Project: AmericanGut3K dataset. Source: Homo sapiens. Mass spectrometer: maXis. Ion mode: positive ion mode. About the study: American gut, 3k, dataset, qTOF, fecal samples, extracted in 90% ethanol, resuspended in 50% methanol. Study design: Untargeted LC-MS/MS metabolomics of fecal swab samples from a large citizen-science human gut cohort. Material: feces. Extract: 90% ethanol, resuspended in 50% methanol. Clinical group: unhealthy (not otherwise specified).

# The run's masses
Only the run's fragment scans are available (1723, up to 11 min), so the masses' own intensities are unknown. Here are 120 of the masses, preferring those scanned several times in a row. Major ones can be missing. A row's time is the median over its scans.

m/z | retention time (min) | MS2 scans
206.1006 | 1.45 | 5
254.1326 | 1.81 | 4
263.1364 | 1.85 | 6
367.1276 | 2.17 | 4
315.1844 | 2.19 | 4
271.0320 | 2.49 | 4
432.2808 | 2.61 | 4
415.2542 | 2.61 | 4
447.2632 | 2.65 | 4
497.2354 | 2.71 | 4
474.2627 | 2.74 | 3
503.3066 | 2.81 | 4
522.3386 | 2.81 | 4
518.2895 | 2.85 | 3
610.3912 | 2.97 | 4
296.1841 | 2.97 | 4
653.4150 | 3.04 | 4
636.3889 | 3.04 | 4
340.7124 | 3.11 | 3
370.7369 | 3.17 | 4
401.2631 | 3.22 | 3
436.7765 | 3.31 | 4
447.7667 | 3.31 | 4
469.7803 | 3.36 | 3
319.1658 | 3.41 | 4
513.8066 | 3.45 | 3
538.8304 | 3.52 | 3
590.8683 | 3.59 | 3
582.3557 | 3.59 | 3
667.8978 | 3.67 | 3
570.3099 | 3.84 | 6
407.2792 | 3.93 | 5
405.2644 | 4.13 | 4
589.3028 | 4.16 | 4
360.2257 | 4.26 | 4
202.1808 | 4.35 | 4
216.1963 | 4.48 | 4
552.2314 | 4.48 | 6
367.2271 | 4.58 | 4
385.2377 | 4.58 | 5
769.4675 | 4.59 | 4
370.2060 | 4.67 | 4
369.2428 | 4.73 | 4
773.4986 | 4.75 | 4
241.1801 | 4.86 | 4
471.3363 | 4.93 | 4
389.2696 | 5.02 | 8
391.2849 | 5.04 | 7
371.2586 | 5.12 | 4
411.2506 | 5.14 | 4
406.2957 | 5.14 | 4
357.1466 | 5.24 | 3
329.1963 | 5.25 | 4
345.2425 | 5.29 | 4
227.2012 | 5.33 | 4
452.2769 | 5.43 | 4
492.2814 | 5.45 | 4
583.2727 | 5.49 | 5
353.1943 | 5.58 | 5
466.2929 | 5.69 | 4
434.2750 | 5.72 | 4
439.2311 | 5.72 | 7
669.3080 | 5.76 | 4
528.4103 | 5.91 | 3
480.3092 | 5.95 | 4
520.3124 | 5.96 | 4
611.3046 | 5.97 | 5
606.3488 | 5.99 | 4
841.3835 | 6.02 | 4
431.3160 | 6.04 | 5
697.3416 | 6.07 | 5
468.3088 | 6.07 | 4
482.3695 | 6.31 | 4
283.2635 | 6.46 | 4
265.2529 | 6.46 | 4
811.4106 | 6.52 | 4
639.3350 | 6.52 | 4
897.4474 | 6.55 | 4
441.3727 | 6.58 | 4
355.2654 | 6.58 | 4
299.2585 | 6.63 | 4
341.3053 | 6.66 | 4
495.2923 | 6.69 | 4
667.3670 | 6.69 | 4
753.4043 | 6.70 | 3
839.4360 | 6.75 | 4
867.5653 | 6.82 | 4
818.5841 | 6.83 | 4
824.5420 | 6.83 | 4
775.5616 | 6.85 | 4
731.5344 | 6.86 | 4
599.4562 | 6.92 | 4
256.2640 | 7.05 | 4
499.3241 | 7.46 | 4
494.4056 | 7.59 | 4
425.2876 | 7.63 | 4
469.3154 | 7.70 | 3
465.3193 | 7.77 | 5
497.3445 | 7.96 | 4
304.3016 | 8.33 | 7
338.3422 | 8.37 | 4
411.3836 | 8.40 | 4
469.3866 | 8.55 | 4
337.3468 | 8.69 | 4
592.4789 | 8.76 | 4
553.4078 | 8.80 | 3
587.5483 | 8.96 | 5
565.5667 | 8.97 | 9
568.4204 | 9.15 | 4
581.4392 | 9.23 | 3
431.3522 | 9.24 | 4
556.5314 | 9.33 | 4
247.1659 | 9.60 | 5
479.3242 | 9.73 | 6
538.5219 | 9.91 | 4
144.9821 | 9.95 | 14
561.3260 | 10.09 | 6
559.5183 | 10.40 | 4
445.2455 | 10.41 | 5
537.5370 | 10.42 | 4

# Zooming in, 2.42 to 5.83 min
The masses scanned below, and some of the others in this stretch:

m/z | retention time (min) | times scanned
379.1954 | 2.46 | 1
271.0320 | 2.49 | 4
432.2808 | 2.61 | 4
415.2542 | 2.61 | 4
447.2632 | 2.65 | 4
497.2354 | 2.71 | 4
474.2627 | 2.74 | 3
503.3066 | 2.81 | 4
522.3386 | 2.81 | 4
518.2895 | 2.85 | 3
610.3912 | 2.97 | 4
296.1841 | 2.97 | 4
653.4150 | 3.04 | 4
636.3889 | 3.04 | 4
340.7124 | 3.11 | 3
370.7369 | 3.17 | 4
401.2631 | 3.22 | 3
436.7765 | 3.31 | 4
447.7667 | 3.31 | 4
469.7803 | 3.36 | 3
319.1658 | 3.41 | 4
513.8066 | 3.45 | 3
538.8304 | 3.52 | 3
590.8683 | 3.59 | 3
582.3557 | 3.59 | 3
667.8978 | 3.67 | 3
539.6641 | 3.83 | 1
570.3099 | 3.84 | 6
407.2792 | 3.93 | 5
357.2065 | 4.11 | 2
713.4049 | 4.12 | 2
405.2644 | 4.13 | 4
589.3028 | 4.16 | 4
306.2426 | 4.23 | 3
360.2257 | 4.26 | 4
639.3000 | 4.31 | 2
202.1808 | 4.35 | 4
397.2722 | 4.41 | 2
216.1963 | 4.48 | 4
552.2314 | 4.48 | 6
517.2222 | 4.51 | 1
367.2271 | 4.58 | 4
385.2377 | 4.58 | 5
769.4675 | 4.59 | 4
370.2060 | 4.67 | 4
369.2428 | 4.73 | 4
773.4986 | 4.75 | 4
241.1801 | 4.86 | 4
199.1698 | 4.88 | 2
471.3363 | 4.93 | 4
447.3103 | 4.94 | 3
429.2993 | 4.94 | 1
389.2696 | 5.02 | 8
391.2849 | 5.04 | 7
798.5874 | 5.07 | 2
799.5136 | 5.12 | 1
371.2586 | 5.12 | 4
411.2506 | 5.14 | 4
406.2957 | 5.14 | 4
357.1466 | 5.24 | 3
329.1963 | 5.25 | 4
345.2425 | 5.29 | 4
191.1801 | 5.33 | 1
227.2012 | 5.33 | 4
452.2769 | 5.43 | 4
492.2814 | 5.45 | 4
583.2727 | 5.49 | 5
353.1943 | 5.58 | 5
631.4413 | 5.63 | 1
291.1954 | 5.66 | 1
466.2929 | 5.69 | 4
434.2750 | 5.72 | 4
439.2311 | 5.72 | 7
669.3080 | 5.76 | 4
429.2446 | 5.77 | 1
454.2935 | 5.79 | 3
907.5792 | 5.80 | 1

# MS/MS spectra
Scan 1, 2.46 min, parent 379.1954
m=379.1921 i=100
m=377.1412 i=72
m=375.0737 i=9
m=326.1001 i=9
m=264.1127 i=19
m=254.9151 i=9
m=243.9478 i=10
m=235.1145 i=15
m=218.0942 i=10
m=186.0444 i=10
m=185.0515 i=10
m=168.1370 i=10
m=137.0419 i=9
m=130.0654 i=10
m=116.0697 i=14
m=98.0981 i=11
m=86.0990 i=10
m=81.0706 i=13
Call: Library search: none. No formula scored well. Small ions: 130.0654 C9H8N+, 116.0697 C5H10NO2+, 81.0706 C6H9+.

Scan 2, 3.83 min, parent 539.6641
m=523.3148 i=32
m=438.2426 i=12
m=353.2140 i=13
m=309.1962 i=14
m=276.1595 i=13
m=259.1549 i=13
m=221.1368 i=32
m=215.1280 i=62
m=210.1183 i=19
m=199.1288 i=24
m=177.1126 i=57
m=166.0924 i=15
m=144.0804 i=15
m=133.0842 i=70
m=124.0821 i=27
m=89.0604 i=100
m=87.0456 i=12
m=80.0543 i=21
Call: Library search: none. No formula scored well. Small ions: 144.0804 C10H10N+, 89.0604 C4H9O2+. Commonly read as 89.0604 (polyethylene glycol unit), though other structures fit.

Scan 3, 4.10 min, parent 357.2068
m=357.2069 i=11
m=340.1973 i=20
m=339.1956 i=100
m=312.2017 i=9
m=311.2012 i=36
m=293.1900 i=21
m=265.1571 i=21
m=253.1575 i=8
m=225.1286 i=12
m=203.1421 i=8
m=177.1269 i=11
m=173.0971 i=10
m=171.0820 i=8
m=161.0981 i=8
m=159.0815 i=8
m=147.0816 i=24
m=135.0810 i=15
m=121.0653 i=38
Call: Likely formula C22H28O4 ([M+H]+, ion C22H29O4+). Likely class: Steroids and steroid derivatives.
Chance of each structure for C22H28O4 [M+H]+: CC(C(=O)O)C1CCC2C3CCC4=CC(=O)C=CC4(C)C3C(=O)CC12C (8%) | CC1CC2C3CCC4=CC(=O)C=CC4(C)C3CCC2(C)C1C(=O)C(=O)O (5%) | CC(C(=O)O)C1CCC2C3CCC4=CC(=O)C=CC4(C)C3CC(=O)C12C (in silico) (5%) | CC1CC2C3CCC4=CC(=O)C=CC4(C)C34OC4CC2(C)C1C(=O)CO (4%) | none of these (78%)
Assigned peaks: m/z 121.0653 C8H9O+ | m/z 135.0810 C9H11O+ | m/z 177.1269 C12H17O+ | m/z 203.1421 C14H19O+ | m/z 253.1575 C18H21O+ | m/z 265.1571 C19H21O+ | m/z 293.1900 C21H25O+ | m/z 311.2012 C21H27O2+ | m/z 339.1956 C22H27O3+ | m/z 357.2069 C22H29O4+ precursor

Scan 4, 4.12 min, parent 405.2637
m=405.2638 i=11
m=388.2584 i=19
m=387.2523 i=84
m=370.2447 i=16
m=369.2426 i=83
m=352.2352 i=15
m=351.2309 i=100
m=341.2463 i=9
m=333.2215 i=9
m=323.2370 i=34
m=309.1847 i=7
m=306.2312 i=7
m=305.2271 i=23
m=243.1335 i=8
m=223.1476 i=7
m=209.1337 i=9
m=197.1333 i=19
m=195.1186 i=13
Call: Formula C24H36O5, ion [M+H]+. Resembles 3a-7,12-diketo-cholanic-acid (CC(CCC(=O)O)C1CCC2C3C(=O)CC4CC(O)CCC4(C)C3CC(=O)C12C) but not peak for peak; possibly an isomer. Compound class: Lipids and lipid-like molecules / Steroids and steroid derivatives.
Assigned peaks: m/z 197.1333 C15H17+ | m/z 305.2271 C23H29+ | m/z 309.1847 C21H25O2+ | m/z 323.2370 C23H31O+ | m/z 333.2215 C24H29O+ | m/z 341.2463 C23H33O2+ | m/z 351.2309 C24H31O2+ | m/z 369.2426 C24H33O3+ | m/z 387.2523 C24H35O4+ | m/z 405.2638 C24H37O5+ precursor

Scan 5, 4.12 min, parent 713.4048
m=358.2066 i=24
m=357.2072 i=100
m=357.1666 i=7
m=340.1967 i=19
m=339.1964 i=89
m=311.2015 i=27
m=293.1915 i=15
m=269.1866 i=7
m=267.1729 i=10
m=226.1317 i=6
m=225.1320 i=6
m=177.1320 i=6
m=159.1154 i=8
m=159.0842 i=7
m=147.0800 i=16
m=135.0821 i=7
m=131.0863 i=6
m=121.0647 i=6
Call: Comes out with scan 3, and together they fit one molecule, C22H28O4, as [M+H]+ there and [2M+H]+ here. So this ion is probably C44H57O8+.
Assigned peaks: m/z 121.0647 C8H9O+ | m/z 131.0863 C10H11+ | m/z 147.0800 C10H11O+ | m/z 225.1320 C9H21O6+ | m/z 267.1729 C19H23O+ | m/z 311.2015 C21H27O2+ | m/z 339.1964 C22H27O3+ | m/z 357.1666 C21H25O5+ | m/z 357.2072 C22H29O4+

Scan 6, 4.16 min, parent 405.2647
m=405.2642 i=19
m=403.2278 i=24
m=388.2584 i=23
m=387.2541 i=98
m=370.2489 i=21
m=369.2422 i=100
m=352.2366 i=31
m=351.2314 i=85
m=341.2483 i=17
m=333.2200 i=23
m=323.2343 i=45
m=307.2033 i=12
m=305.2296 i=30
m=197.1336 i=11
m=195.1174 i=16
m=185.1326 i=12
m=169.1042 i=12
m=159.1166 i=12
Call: Formula C24H36O5, ion [M+H]+. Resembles 3a-7,12-diketo-cholanic-acid (CC(CCC(=O)O)C1CCC2C3C(=O)CC4CC(O)CCC4(C)C3CC(=O)C12C) but not peak for peak; possibly an isomer. (Lipids and lipid-like molecules / Steroids and steroid derivatives).
Assigned peaks: m/z 185.1326 C14H17+ | m/z 195.1174 C15H15+ | m/z 305.2296 C16H33O5+ | m/z 323.2343 C23H31O+ | m/z 333.2200 C24H29O+ | m/z 341.2483 C23H33O2+ | m/z 351.2314 C24H31O2+ | m/z 369.2422 C24H33O3+ | m/z 370.2489 C24H34O3+• | m/z 387.2541 C24H35O4+ | m/z 405.2642 C24H37O5+ precursor

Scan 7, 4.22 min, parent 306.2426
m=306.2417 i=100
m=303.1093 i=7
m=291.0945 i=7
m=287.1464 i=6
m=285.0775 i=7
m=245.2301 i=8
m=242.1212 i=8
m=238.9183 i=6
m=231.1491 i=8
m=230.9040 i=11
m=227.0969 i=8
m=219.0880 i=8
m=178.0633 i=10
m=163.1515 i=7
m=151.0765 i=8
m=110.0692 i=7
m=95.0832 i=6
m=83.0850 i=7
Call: Tentative composition C19H32NO2+.

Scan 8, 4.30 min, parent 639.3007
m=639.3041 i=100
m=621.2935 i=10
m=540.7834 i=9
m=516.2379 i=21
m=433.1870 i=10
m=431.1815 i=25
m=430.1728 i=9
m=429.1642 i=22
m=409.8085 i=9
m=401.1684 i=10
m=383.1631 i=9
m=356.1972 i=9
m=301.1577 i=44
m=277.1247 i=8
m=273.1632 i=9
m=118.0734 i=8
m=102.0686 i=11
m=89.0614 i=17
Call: Formula only (level 4): C32H37F3N8O3, [M+H]+.
Assigned peaks: m/z 621.2935 C32H36F3N8O2+ | m/z 639.3041 C32H38F3N8O3+ precursor

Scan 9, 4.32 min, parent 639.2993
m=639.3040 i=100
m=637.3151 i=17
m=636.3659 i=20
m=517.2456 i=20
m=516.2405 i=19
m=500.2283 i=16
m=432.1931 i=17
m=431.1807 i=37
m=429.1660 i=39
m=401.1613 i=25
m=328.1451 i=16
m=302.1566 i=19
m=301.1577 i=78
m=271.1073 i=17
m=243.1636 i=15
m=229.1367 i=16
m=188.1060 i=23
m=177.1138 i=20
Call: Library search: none. No formula scored well.

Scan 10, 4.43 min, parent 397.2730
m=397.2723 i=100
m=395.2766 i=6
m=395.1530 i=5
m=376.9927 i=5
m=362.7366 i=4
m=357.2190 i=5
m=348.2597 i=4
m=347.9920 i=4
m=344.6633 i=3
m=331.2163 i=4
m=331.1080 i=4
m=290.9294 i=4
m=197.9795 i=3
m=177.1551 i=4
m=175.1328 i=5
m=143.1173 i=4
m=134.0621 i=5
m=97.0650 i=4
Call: Tentative composition C26H37O3+. A better scan would help confirm this.

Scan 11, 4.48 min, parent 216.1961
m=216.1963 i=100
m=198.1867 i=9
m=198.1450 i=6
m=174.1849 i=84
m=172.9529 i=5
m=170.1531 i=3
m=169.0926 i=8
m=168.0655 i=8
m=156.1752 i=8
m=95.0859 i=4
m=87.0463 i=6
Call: Likely formula C12H25NO2 ([M+H]+, ion C12H26NO2+). Likely class: Carboxylic acids and derivatives.
Chance of each structure for C12H25NO2 [M+H]+: CCCCCCCCN(CCO)C(C)=O (in silico) (20%) | none of these (80%)
Assigned peaks: m/z 95.0859 C7H11+ | m/z 156.1752 C10H22N+ | m/z 174.1849 C10H24NO+ | m/z 216.1963 C12H26NO2+ precursor

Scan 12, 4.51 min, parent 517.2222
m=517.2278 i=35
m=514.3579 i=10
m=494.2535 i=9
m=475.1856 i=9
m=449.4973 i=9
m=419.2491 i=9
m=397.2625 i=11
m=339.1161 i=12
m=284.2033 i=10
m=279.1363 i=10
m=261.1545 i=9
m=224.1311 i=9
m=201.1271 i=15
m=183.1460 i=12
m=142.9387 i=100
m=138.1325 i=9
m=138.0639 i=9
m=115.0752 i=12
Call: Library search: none. No formula scored well.

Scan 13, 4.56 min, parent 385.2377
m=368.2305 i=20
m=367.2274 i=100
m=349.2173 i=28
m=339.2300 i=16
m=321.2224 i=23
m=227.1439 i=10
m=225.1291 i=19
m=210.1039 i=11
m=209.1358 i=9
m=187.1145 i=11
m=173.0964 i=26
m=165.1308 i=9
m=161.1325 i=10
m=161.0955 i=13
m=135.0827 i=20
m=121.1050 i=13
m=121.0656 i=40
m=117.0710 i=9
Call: Ion formula C24H33O4+; adduct and structure open. Likely class: Steroids and steroid derivatives.
Assigned peaks: m/z 121.0656 C8H9O+ | m/z 161.0955 C11H13O+ | m/z 161.1325 C12H17+ | m/z 173.0964 C12H13O+ | m/z 210.1039 C15H14O+• | m/z 227.1439 C16H19O+ | m/z 321.2224 C23H29O+ | m/z 339.2300 C23H31O2+ | m/z 349.2173 C24H29O2+ | m/z 367.2274 C24H31O3+

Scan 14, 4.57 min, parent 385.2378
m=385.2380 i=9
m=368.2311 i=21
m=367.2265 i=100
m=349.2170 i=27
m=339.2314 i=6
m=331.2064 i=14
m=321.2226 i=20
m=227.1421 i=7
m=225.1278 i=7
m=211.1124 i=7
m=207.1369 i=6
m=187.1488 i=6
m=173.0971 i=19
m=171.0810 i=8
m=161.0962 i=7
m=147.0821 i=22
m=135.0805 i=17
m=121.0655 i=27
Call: Ion formula C24H33O4+; adduct and structure open.
Assigned peaks: m/z 121.0655 C8H9O+ | m/z 135.0805 C9H11O+ | m/z 161.0962 C11H13O+ | m/z 171.0810 C12H11O+ | m/z 187.1488 C14H19+ | m/z 207.1369 C13H19O2+ | m/z 211.1124 C15H15O+ | m/z 225.1278 C16H17O+ | m/z 227.1421 C16H19O+ | m/z 321.2226 C23H29O+ | m/z 331.2064 C24H27O+ | m/z 339.2314 C23H31O2+ | m/z 349.2170 C24H29O2+ | m/z 367.2265 C24H31O3+ | m/z 385.2380 C24H33O4+ precursor

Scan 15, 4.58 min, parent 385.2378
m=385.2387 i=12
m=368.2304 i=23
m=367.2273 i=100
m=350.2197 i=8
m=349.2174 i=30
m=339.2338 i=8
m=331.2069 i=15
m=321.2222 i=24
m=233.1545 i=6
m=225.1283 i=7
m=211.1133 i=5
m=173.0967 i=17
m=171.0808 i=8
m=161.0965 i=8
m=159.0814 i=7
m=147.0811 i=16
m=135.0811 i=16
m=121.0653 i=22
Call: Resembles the [M+H-2H2O]+ spectrum of 3-alpha-7-beta-12-keto (CC(CCC(=O)O)C1CCC2C3C(O)CC4CC(O)CCC4(C)C3CC(=O)C12C, m/z 371.2581); the precursor differs by +O -H2. 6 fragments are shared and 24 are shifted. Ion formula C24H33O4+. The scaffold is a hypothesis.
Assigned peaks: m/z 121.0653 C8H9O+ | m/z 135.0811 C9H11O+ | m/z 147.0811 C10H11O+ | m/z 161.0965 C11H13O+ | m/z 171.0808 C12H11O+ | m/z 173.0967 C12H13O+ | m/z 225.1283 C16H17O+ | m/z 321.2222 C23H29O+ | m/z 331.2069 C24H27O+ | m/z 349.2174 C24H29O2+ | m/z 367.2273 C24H31O3+ | m/z 385.2387 C24H33O4+ precursor

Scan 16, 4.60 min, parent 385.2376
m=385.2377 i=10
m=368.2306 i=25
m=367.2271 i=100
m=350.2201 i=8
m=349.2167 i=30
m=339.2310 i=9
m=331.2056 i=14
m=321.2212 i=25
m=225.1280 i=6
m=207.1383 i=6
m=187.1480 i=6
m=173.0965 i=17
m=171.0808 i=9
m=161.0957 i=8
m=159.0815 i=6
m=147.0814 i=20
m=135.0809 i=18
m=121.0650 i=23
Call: Ion formula C24H33O4+; adduct and structure open.
Assigned peaks: m/z 121.0650 C8H9O+ | m/z 135.0809 C9H11O+ | m/z 161.0957 C11H13O+ | m/z 171.0808 C12H11O+ | m/z 173.0965 C12H13O+ | m/z 187.1480 C14H19+ | m/z 207.1383 C13H19O2+ | m/z 225.1280 C16H17O+ | m/z 321.2212 C23H29O+ | m/z 331.2056 C24H27O+ | m/z 339.2310 C23H31O2+ | m/z 349.2167 C24H29O2+ | m/z 367.2271 C24H31O3+ | m/z 385.2377 C24H33O4+ precursor

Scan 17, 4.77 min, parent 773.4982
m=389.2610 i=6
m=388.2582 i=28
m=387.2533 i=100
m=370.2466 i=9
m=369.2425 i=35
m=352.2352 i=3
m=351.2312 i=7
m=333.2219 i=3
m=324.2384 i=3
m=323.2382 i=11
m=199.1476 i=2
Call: Ion formula C48H69O8+; adduct and structure open. Likely class: Steroids and steroid derivatives.
Assigned peaks: m/z 323.2382 C23H31O+ | m/z 351.2312 C24H31O2+ | m/z 369.2425 C24H33O3+ | m/z 387.2533 C24H35O4+

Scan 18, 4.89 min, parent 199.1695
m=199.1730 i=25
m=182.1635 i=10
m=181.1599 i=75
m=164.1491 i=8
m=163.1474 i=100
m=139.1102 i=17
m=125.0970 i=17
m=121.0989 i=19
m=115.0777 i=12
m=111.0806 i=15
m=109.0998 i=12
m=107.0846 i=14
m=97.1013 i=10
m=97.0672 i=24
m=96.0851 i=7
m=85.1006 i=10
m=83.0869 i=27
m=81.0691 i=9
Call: Ion formula C12H23O2+; adduct and structure open. A better scan would help confirm this.

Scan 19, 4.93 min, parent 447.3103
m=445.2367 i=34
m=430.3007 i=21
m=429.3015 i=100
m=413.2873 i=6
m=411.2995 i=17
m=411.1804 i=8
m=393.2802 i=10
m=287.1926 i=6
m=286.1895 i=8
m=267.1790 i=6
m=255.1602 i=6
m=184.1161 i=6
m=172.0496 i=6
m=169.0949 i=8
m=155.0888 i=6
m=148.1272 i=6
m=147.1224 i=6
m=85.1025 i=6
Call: Tentative composition C27H43O5+.
Chance of each structure for C27H42O5 [M+H]+: CC1CCC2(OC1)OC1CC3C4CCC5CC(O)CCC5(C)C4C(=O)C(O)C3(C)C1C2C (21%) | CC(CCC(=O)O)C1CCC2(C)C3C(=O)CC4C(C)(C)C(O)CCC4(C)C3C(=O)CC12C (15%) | none of these (64%)
Assigned peaks: m/z 393.2802 C27H37O2+ | m/z 429.3015 C27H41O4+

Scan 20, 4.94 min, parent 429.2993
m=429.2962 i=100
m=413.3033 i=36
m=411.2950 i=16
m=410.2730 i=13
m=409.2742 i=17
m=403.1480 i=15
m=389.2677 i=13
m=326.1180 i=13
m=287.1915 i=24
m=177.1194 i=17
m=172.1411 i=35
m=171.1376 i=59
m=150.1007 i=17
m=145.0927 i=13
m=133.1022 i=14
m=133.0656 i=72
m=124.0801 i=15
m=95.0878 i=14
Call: Tentative composition C27H41O4+.

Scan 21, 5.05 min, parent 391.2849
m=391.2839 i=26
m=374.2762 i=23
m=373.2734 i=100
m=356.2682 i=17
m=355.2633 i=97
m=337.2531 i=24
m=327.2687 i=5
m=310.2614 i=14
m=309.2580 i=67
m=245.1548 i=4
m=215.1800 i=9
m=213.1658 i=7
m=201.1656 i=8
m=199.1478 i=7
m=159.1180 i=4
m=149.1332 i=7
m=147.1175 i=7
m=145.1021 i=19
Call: Putatively 12-Ketolithocholic acid (C24H38O4, [M+H]+): CC(CCC(=O)O)C1CCC2C3CCC4CC(O)CCC4(C)C3CC(=O)C12C. Class: Steroids and steroid derivatives.
Assigned peaks: m/z 149.1332 C11H17+ | m/z 199.1478 C15H19+ | m/z 215.1800 C16H23+ | m/z 309.2580 C23H33+ | m/z 327.2687 C23H35O+ | m/z 337.2531 C24H33O+ | m/z 355.2633 C24H35O2+ | m/z 373.2734 C24H37O3+ | m/z 391.2839 C24H39O4+ precursor

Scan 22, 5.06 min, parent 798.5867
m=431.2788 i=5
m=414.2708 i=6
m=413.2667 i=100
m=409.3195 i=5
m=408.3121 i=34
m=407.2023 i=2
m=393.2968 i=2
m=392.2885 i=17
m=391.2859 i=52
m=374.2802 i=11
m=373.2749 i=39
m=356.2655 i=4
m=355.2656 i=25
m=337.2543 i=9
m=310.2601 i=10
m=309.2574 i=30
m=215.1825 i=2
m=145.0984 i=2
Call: Elutes with scan 21, and together they fit one molecule, C24H38O4, as [M+H]+ there and [2M+NH4]+ here. So this ion is probably C48H80NO8+.
Assigned peaks: m/z 309.2574 C23H33+ | m/z 373.2749 C24H37O3+ | m/z 408.3121 C24H42NO4+ | m/z 413.2667 C26H37O4+ | m/z 431.2788 C26H39O5+

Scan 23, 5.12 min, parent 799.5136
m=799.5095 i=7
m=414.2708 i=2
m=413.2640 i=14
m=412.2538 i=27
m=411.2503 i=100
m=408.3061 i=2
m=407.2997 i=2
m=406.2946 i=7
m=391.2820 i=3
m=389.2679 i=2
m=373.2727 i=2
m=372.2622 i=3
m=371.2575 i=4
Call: Ion formula C48H72NaO8+; adduct and structure open. Likely class: Steroids and steroid derivatives.
Assigned peaks: m/z 413.2640 C24H38NaO4+ | m/z 799.5095 C48H72NaO8+ precursor

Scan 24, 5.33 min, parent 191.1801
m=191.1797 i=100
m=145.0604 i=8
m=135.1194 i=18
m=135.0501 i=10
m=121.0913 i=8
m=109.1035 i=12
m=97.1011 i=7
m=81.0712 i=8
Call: Tentative composition C14H23+. May be an in-source fragment.

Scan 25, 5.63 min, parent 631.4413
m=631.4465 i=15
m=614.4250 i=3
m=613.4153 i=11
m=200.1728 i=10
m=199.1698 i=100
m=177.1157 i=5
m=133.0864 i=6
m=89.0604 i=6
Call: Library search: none. No formula scored well. Small ions: 133.0864 C6H13O3+, 89.0604 C4H9O2+.

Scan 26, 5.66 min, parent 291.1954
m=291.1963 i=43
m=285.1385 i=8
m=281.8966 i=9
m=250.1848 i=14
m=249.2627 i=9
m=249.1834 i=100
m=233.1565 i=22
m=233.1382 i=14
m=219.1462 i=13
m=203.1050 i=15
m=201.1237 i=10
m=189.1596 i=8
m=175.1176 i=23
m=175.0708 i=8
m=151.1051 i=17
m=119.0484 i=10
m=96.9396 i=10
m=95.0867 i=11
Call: Ion formula C18H27O3+; adduct and structure open.
Chance of each structure for C18H26O3 [M+H]+: Octinoxate, CCCCC(CC)COC(=O)C=Cc1ccc(OC)cc1 (7%) | COc1cc(C)c(OC(C)=O)c2c1C(C)CCC2C(C)C (4%) | none of these (89%)
Assigned peaks: m/z 119.0484 C8H7O+ | m/z 203.1050 C13H15O2+ | m/z 249.1834 C16H25O2+ | m/z 291.1963 C18H27O3+ precursor

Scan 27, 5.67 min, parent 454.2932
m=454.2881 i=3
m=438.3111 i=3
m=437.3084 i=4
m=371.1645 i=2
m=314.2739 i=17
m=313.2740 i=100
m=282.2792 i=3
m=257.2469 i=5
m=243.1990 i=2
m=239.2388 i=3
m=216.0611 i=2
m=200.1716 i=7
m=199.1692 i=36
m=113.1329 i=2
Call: Fragments are those of a lysophosphatidylethanolamine. Mass fits LPE 16:0, C21H44NO7P, as [M+H]+.
Assigned peaks: m/z 199.1692 C12H23O2+ | m/z 257.2469 C16H33O2+ | m/z 313.2740 C19H37O3+ | m/z 454.2881 C21H45NO7P+ precursor

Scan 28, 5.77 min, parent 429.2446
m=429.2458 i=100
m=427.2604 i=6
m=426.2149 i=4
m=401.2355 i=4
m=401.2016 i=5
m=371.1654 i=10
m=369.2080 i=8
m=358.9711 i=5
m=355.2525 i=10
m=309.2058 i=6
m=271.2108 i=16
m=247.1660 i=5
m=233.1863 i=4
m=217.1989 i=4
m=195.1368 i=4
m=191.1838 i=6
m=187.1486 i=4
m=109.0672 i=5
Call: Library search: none. No formula scored well.

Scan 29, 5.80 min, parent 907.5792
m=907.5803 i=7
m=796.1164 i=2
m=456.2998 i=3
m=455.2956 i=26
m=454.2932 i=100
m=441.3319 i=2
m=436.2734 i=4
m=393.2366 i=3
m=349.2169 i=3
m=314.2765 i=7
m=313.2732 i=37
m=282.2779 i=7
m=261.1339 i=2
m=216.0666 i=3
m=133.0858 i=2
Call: Appears at about the same time as scan 27, and together they fit one molecule, C21H44NO7P, as [M+H]+ there and [2M+H]+ here. The ion is then C42H89N2O14P2+.
Assigned peaks: m/z 282.2779 C18H36NO+ | m/z 313.2732 C19H37O3+ | m/z 907.5803 C42H89N2O14P2+ precursor

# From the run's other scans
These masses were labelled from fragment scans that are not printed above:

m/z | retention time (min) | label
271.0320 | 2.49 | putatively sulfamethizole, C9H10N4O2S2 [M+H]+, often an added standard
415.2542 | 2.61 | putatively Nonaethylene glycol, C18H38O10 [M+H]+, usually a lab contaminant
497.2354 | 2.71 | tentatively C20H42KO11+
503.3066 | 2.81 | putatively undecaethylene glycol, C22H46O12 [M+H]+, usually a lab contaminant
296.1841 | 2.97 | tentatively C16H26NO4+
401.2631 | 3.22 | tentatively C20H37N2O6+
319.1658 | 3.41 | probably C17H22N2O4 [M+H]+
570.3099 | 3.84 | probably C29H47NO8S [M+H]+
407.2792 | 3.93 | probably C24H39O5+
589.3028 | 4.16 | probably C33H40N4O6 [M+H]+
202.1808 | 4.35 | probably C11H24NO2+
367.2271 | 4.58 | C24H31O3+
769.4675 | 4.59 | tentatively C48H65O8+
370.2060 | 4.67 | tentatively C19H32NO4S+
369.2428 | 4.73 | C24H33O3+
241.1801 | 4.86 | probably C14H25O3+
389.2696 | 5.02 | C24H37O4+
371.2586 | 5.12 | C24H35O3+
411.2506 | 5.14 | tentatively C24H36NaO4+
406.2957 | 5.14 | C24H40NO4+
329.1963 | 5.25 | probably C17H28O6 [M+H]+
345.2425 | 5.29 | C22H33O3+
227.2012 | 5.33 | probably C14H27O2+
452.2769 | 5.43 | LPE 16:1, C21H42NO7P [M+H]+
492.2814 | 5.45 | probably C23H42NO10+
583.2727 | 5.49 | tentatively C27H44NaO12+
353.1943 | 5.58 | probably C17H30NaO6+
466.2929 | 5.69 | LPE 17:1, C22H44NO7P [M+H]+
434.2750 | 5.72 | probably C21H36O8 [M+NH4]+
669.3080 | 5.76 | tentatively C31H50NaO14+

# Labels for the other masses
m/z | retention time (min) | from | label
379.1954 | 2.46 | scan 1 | not assigned
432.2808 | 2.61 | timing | probably [M+NH4]+ of the molecule that gives 415.2542 (putatively Nonaethylene glycol), usually a lab contaminant
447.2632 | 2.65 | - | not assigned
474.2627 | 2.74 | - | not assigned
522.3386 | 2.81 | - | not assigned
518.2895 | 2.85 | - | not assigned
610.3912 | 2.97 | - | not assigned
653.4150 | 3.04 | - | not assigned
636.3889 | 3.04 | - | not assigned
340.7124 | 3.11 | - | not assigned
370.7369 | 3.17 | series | probably an ethoxylated polymer, in a series with steps of C2H4O
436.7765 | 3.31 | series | probably an ethoxylated polymer, in a series with steps of C2H4O
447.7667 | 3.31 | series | probably an ethoxylated polymer, in a series with steps of C2H4O
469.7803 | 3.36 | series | probably an ethoxylated polymer, in a series with steps of C2H4O
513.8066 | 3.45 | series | probably an ethoxylated polymer, in a series with steps of C2H4O
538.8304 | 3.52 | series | probably an ethoxylated polymer, in a series with steps of C2H4O
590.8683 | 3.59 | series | probably an ethoxylated polymer, in a series with steps of C2H4O
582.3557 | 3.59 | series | probably an ethoxylated polymer, in a series with steps of C2H4O
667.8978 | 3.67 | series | probably an ethoxylated polymer, in a series with steps of C2H4O
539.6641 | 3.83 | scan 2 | not assigned
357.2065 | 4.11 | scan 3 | probably C22H28O4 [M+H]+
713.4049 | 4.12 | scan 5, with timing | probably [2M+H]+ of the molecule that gives 357.2065 (C22H28O4)
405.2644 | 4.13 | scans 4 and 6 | tentatively 3a-7,12-diketo-cholanic-acid or an isomer, C24H36O5 [M+H]+
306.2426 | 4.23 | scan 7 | tentatively C19H32NO2+
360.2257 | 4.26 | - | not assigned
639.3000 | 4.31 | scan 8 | probably C32H37F3N8O3 [M+H]+
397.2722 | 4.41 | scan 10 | tentatively C26H37O3+
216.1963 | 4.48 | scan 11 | probably C12H25NO2 [M+H]+
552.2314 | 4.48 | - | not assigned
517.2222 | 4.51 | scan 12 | not assigned
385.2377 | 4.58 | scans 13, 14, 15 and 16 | C24H33O4+
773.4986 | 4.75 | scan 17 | C48H69O8+
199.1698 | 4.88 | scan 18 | probably C12H23O2+
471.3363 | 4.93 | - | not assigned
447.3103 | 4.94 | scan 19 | tentatively C27H43O5+
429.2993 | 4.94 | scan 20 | tentatively C27H41O4+
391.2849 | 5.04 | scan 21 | putatively 12-Ketolithocholic acid, C24H38O4 [M+H]+
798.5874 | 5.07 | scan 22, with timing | probably [2M+NH4]+ of the molecule that gives 391.2849 (putatively 12-Ketolithocholic acid)
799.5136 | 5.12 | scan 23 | C48H72NaO8+
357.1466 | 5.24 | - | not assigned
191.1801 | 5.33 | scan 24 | tentatively C14H23+
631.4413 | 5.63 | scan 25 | not assigned
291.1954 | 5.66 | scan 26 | C18H27O3+
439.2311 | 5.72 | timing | probably [M+Na]+ of the molecule that gives 434.2750 (C21H36O8)
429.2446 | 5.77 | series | probably an ethoxylated polymer, in a series with steps of C2H4O
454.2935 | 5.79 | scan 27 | LPE 16:0, C21H44NO7P [M+H]+
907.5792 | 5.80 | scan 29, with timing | probably [2M+H]+ of the molecule that gives 454.2935 (LPE 16:0)

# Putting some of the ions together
- At 2.61 min, 2 masses probably come from one molecule, putatively Nonaethylene glycol (C18H38O10), usually a lab contaminant: 415.2542 [M+H]+ and 432.2808 [M+NH4]+.
- At 4.11 min, 2 masses probably come from one molecule, C22H28O4: 357.2065 [M+H]+ and 713.4049 [2M+H]+.
- At 5.04 min, 2 masses probably come from one molecule, putatively 12-Ketolithocholic acid (C24H38O4): 391.2849 [M+H]+ and 798.5874 [2M+NH4]+.
- At 5.72 min, 2 masses probably come from one molecule, C21H36O8: 434.2750 [M+NH4]+ and 439.2311 [M+Na]+.
- At 5.79 min, 2 masses probably come from one molecule, LPE 16:0 (C21H44NO7P): 454.2935 [M+H]+ and 907.5792 [2M+H]+.